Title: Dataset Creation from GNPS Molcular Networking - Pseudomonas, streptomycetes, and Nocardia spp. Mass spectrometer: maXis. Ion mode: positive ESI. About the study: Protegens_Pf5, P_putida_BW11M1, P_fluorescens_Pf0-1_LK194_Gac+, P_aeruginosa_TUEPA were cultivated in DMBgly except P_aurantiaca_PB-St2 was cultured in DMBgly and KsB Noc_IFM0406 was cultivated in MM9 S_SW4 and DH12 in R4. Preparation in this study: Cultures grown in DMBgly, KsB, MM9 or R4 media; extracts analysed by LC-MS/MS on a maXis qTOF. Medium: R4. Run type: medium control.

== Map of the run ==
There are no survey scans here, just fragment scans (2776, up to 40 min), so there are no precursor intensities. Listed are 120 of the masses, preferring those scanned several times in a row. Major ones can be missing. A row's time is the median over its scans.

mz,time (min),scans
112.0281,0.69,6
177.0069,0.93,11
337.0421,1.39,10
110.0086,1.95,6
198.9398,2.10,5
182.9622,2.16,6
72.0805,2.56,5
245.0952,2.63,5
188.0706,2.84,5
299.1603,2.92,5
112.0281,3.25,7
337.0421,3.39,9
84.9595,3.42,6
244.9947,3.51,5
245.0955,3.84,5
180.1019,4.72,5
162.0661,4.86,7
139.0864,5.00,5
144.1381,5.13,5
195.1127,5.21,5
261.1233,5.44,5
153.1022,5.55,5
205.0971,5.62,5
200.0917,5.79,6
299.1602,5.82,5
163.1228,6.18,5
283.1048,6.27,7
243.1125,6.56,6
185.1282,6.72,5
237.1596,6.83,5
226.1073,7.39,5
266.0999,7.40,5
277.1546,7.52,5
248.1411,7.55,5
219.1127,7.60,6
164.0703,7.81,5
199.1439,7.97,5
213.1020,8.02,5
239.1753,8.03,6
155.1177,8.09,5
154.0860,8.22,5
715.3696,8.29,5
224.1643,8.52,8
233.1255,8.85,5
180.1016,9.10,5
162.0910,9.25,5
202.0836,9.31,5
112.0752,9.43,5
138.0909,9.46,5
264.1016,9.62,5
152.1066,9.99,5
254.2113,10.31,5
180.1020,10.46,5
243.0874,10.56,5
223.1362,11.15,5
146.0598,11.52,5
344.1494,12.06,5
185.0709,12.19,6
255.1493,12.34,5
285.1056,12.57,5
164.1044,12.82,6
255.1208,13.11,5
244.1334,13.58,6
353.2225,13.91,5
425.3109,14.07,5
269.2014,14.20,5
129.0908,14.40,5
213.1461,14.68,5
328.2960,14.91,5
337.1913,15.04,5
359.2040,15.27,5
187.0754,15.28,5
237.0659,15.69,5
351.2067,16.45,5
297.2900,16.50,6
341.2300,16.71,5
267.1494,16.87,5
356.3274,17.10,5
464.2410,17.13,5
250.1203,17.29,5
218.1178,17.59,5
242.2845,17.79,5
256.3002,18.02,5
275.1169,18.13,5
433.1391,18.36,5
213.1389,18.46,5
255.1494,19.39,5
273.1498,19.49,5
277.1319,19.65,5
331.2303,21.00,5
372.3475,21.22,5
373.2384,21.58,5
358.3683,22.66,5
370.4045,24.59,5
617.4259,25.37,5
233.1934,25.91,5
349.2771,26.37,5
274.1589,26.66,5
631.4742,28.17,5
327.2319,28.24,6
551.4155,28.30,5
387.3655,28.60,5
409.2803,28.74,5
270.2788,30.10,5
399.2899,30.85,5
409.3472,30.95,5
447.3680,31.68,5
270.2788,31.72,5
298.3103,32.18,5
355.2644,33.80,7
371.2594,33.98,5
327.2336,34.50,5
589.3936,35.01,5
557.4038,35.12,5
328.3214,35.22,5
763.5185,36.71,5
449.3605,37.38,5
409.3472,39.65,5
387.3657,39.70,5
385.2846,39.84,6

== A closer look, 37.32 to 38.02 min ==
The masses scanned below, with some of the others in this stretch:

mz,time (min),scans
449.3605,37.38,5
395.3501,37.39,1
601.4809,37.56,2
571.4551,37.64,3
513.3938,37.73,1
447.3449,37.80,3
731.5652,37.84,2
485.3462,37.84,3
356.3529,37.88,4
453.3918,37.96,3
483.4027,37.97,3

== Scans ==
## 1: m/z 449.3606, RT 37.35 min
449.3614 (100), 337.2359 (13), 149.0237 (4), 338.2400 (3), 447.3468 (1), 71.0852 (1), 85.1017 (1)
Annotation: Likely formula C26H50O4 ([M+Na]+, ion C26H50NaO4+). (p = 0.98).
Peak formulas, by exact mass: 71.0852 C5H11+ | 85.1017 C6H13+ | 337.2359 C18H34NaO4+ | 449.3614 C26H50NaO4+ precursor
Possible structures for C26H50O4 [M+Na]+ (probability): bis (2ethylhexyl) sebacate, CCCCC(CC)COC(=O)CCCCCCCCC(=O)OCC(CC)CCCC (0.19) | Dioctyl sebacate, CCCCCCCCOC(=O)CCCCCCCCC(=O)OCCCCCCCC (0.10) | bis(6-methylheptyl) decanedioate, CC(C)CCCCCOC(=O)CCCCCCCCC(=O)OCCCCCC(C)C (0.08) | not listed (0.63)

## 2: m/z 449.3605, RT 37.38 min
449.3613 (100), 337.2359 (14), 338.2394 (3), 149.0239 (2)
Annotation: Likely formula C26H50O4 ([M+Na]+, ion C26H50NaO4+). (p = 0.98).
Peak formulas, by exact mass: 337.2359 C18H34NaO4+ | 449.3613 C26H50NaO4+ precursor
Possible structures for C26H50O4 [M+Na]+ (probability): bis (2ethylhexyl) sebacate, CCCCC(CC)COC(=O)CCCCCCCCC(=O)OCC(CC)CCCC (0.19) | Dioctyl sebacate, CCCCCCCCOC(=O)CCCCCCCCC(=O)OCCCCCCCC (0.10) | bis(6-methylheptyl) decanedioate, CC(C)CCCCCOC(=O)CCCCCCCCC(=O)OCCCCCC(C)C (0.08) | not listed (0.63)

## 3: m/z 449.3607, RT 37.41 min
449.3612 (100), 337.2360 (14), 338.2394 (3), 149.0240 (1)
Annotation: Likely formula C26H50O4 ([M+Na]+, ion C26H50NaO4+). (p = 0.78). Likely class: Fatty Acyls.
Peak formulas, by exact mass: 337.2360 C18H34NaO4+ | 449.3612 C26H50NaO4+ precursor

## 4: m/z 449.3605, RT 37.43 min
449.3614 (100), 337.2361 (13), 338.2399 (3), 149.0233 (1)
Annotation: Likely formula C26H50O4 ([M+Na]+, ion C26H50NaO4+). (p = 0.78).
Peak formulas, by exact mass: 337.2361 C18H34NaO4+ | 449.3614 C26H50NaO4+ precursor

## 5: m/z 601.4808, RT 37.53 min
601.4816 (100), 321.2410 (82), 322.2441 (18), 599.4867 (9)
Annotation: Likely formula C36H66O5 ([M+Na]+, ion C36H66NaO5+). (p = 0.74).
Peak formulas, by exact mass: 321.2410 C18H34NaO3+ | 601.4816 C36H66NaO5+ precursor
Possible structures for C36H66O5 [M+Na]+ (probability): CCCCCCC(O)CC=CCCCCCCCC(=O)OC(=O)CCCCCCCC=CCC(O)CCCCCC (0.07) | 12-[(12R)-12-hydroxyoctadec-9-enoyl]oxyoctadec-2-enoic acid, CCCCCCC(O)CC=CCCCCCCCC(=O)OC(CCCCCC)CCCCCCCCC=CC(=O)O (0.06) | not listed (0.87)

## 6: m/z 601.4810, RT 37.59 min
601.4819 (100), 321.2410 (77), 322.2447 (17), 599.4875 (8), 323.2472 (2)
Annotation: Likely formula C36H66O5 ([M+Na]+, ion C36H66NaO5+). (p = 0.74).
Peak formulas, by exact mass: 321.2410 C18H34NaO3+ | 601.4819 C36H66NaO5+ precursor
Possible structures for C36H66O5 [M+Na]+ (probability): CCCCCCC(O)CC=CCCCCCCCC(=O)OC(=O)CCCCCCCC=CCC(O)CCCCCC (0.07) | 12-[(12R)-12-hydroxyoctadec-9-enoyl]oxyoctadec-2-enoic acid, CCCCCCC(O)CC=CCCCCCCCC(=O)OC(CCCCCC)CCCCCCCCC=CC(=O)O (0.06) | not listed (0.87)

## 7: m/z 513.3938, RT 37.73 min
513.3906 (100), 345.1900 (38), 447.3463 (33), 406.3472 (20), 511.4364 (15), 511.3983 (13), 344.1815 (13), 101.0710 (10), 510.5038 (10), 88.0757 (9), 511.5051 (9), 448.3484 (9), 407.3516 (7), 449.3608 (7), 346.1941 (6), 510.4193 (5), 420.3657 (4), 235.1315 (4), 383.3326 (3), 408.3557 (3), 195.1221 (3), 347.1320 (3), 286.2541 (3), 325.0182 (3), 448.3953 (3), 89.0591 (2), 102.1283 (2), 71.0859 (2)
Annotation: Small ions: 102.1283 C6H16N+, 101.0710 C4H9N2O+, 89.0591 C4H9O2+, 88.0757 C4H10NO+, 71.0859 C5H11+. Formula: undetermined. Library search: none.

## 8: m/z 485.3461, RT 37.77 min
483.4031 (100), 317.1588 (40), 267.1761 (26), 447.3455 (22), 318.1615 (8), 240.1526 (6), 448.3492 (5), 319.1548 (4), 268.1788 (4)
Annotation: Tentative composition C26H54NaO2S2+. Much of the strong signal is not assigned to this ion.

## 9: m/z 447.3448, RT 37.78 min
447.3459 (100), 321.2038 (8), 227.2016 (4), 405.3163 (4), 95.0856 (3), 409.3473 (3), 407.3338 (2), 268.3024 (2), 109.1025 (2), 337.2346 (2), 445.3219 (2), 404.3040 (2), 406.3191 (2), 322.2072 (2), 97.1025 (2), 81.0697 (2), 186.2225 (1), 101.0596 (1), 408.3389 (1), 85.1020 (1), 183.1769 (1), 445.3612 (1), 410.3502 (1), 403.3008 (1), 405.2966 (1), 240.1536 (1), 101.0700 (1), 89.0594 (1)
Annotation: Tentative composition C26H48NaO4+. This spectrum alone may not be enough to confirm it.

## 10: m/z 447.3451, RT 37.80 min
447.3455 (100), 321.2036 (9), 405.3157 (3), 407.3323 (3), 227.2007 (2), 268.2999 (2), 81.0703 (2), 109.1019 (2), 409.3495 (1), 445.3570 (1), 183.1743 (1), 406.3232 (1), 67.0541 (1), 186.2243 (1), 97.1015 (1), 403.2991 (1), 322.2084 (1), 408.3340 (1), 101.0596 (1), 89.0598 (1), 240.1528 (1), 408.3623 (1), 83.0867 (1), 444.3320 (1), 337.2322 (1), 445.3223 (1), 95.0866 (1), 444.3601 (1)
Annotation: Small ions: 109.1019 C8H13+, 97.1015 C7H13+, 95.0866 C7H11+, 89.0598 C4H9O2+, 83.0867 C6H11+, 81.0703 C6H9+, 67.0541 C5H7+. Formula: undetermined. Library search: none.

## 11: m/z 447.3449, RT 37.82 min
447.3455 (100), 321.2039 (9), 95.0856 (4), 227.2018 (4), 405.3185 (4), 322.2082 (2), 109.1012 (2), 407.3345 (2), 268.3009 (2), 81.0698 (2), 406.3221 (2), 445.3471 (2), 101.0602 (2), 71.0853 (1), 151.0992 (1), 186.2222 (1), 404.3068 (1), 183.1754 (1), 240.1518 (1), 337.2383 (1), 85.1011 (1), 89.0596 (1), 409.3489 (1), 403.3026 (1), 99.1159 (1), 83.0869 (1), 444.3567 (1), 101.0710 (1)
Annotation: Tentative composition C26H48NaO4+. This spectrum alone may not be enough to confirm it. (p = 0.64).
Peak formulas, by exact mass: 71.0853 C5H11+ | 81.0698 C6H9+ | 85.1011 C6H13+ | 95.0856 C7H11+ | 101.0602 C5H9O2+ | 109.1012 C8H13+ | 183.1754 C12H23O+ | 227.2018 C14H27O2+ | 321.2039 C17H30NaO4+ | 447.3455 C26H48NaO4+ precursor
Possible structures for C26H48O4 [M+Na]+ (probability): DINCH, CC(C)CCCCCCOC(=O)C1CCCCC1C(=O)OCCCCCCC(C)C (0.35) | bis(3,5,5-trimethylhexyl) cyclohexane-1,4-dicarboxylate, CC(CCOC(=O)C1CCC(C(=O)OCCC(C)CC(C)(C)C)CC1)CC(C)(C)C (0.04) | bis(7-methyloctyl) cyclohexane-1,3-dicarboxylate, CC(C)CCCCCCOC(=O)C1CCCC(C(=O)OCCCCCCC(C)C)C1 (0.03) | bis(3,5,5-trimethylhexyl) cyclohexane-1,2-dicarboxylate, CC(CCOC(=O)C1CCCCC1C(=O)OCCC(C)CC(C)(C)C)CC(C)(C)C (0.03) | not listed (0.55)

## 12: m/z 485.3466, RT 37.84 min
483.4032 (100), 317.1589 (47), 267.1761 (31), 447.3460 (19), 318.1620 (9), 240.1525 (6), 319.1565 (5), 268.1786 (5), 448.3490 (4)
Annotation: Tentative composition C26H54NaO2S2+.

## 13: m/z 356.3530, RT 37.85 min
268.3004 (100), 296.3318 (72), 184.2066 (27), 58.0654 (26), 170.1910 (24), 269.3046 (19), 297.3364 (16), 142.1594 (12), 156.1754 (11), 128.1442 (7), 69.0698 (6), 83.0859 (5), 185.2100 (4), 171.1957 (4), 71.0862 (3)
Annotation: Likely formula C22H45NO2 ([M+H]+, ion C22H46NO2+). (p = 0.88).
Peak formulas, by exact mass: 58.0654 C3H8N+ | 69.0698 C5H9+ | 83.0859 C6H11+ | 128.1442 C8H18N+ | 142.1594 C9H20N+ | 156.1754 C10H22N+ | 170.1910 C11H24N+ | 184.2066 C12H26N+ | 268.3004 C18H38N+ | 296.3318 C20H42N+

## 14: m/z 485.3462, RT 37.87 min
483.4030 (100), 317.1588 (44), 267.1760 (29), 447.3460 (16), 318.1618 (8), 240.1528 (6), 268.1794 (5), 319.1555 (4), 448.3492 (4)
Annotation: Tentative composition C26H54NaO2S2+.

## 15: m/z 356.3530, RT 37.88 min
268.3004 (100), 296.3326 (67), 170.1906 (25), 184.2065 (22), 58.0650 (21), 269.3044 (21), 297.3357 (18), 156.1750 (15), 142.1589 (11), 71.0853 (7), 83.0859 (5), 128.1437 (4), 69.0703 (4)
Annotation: Likely formula C22H45NO2 ([M+H]+, ion C22H46NO2+). (p = 0.88).
Peak formulas, by exact mass: 58.0650 C3H8N+ | 71.0853 C5H11+ | 83.0859 C6H11+ | 128.1437 C8H18N+ | 142.1589 C9H20N+ | 156.1750 C10H22N+ | 170.1906 C11H24N+ | 184.2065 C12H26N+ | 268.3004 C18H38N+ | 296.3326 C20H42N+

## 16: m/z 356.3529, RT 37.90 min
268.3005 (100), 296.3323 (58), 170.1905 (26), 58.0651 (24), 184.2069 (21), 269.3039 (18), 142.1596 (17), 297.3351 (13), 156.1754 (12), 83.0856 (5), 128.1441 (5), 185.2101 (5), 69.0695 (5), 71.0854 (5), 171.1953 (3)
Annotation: Likely formula C22H45NO2 ([M+H]+, ion C22H46NO2+). (p = 0.88).
Peak formulas, by exact mass: 58.0651 C3H8N+ | 69.0695 C5H9+ | 71.0854 C5H11+ | 83.0856 C6H11+ | 128.1441 C8H18N+ | 142.1596 C9H20N+ | 156.1754 C10H22N+ | 170.1905 C11H24N+ | 184.2069 C12H26N+ | 268.3005 C18H38N+ | 296.3323 C20H42N+

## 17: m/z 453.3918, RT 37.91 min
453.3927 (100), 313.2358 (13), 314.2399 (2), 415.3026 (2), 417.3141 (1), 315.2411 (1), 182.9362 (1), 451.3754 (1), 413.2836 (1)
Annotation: Tentative composition C26H54NaO4+. (p = 0.58).
Peak formulas, by exact mass: 313.2358 C16H34NaO4+ | 453.3927 C26H54NaO4+ precursor
Possible structures for C26H54O4 [M+Na]+ (probability): 1-[2-[2-(2-decoxyethoxy)ethoxy]ethoxy]decane, CCCCCCCCCCOCCOCCOCCOCCCCCCCCCC (0.12) | not listed (0.88)

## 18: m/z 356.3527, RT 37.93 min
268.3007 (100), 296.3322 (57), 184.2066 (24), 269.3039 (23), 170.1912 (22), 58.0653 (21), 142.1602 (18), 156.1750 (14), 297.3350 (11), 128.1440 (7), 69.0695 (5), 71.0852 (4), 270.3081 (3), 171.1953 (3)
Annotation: Likely formula C22H45NO2 ([M+H]+, ion C22H46NO2+). (p = 0.88).
Peak formulas, by exact mass: 58.0653 C3H8N+ | 69.0695 C5H9+ | 71.0852 C5H11+ | 128.1440 C8H18N+ | 142.1602 C9H20N+ | 156.1750 C10H22N+ | 170.1912 C11H24N+ | 184.2066 C12H26N+ | 268.3007 C18H38N+ | 296.3322 C20H42N+

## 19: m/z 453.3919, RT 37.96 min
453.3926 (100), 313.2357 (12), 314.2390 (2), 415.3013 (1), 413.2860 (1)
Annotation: Tentative composition C26H54NaO4+. (p = 0.58).
Peak formulas, by exact mass: 313.2357 C16H34NaO4+ | 453.3926 C26H54NaO4+ precursor
Possible structures for C26H54O4 [M+Na]+ (probability): 1-[2-[2-(2-decoxyethoxy)ethoxy]ethoxy]decane, CCCCCCCCCCOCCOCCOCCOCCCCCCCCCC (0.12) | not listed (0.88)

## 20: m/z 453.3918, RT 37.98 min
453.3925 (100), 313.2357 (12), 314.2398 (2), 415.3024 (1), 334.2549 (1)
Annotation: Tentative composition C26H54NaO4+. (p = 0.58).
Peak formulas, by exact mass: 313.2357 C16H34NaO4+ | 453.3925 C26H54NaO4+ precursor
Possible structures for C26H54O4 [M+Na]+ (probability): 1-[2-[2-(2-decoxyethoxy)ethoxy]ethoxy]decane, CCCCCCCCCCOCCOCCOCCOCCCCCCCCCC (0.12) | not listed (0.88)

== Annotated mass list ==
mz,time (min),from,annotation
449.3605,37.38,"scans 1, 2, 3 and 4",probably C26H50O4 [M+Na]+
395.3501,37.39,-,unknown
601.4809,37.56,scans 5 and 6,probably C36H66O5 [M+Na]+
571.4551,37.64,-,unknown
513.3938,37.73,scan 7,unknown
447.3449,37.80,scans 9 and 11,tentatively C26H48NaO4+
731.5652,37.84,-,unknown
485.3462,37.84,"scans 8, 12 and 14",tentatively C26H54NaO2S2+ (the spectrum may be mixed)
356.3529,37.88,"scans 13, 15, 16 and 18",probably C22H45NO2 [M+H]+
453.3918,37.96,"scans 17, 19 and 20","tentatively C26H54NaO4+, in a PEG-type series, so probably a contaminant"
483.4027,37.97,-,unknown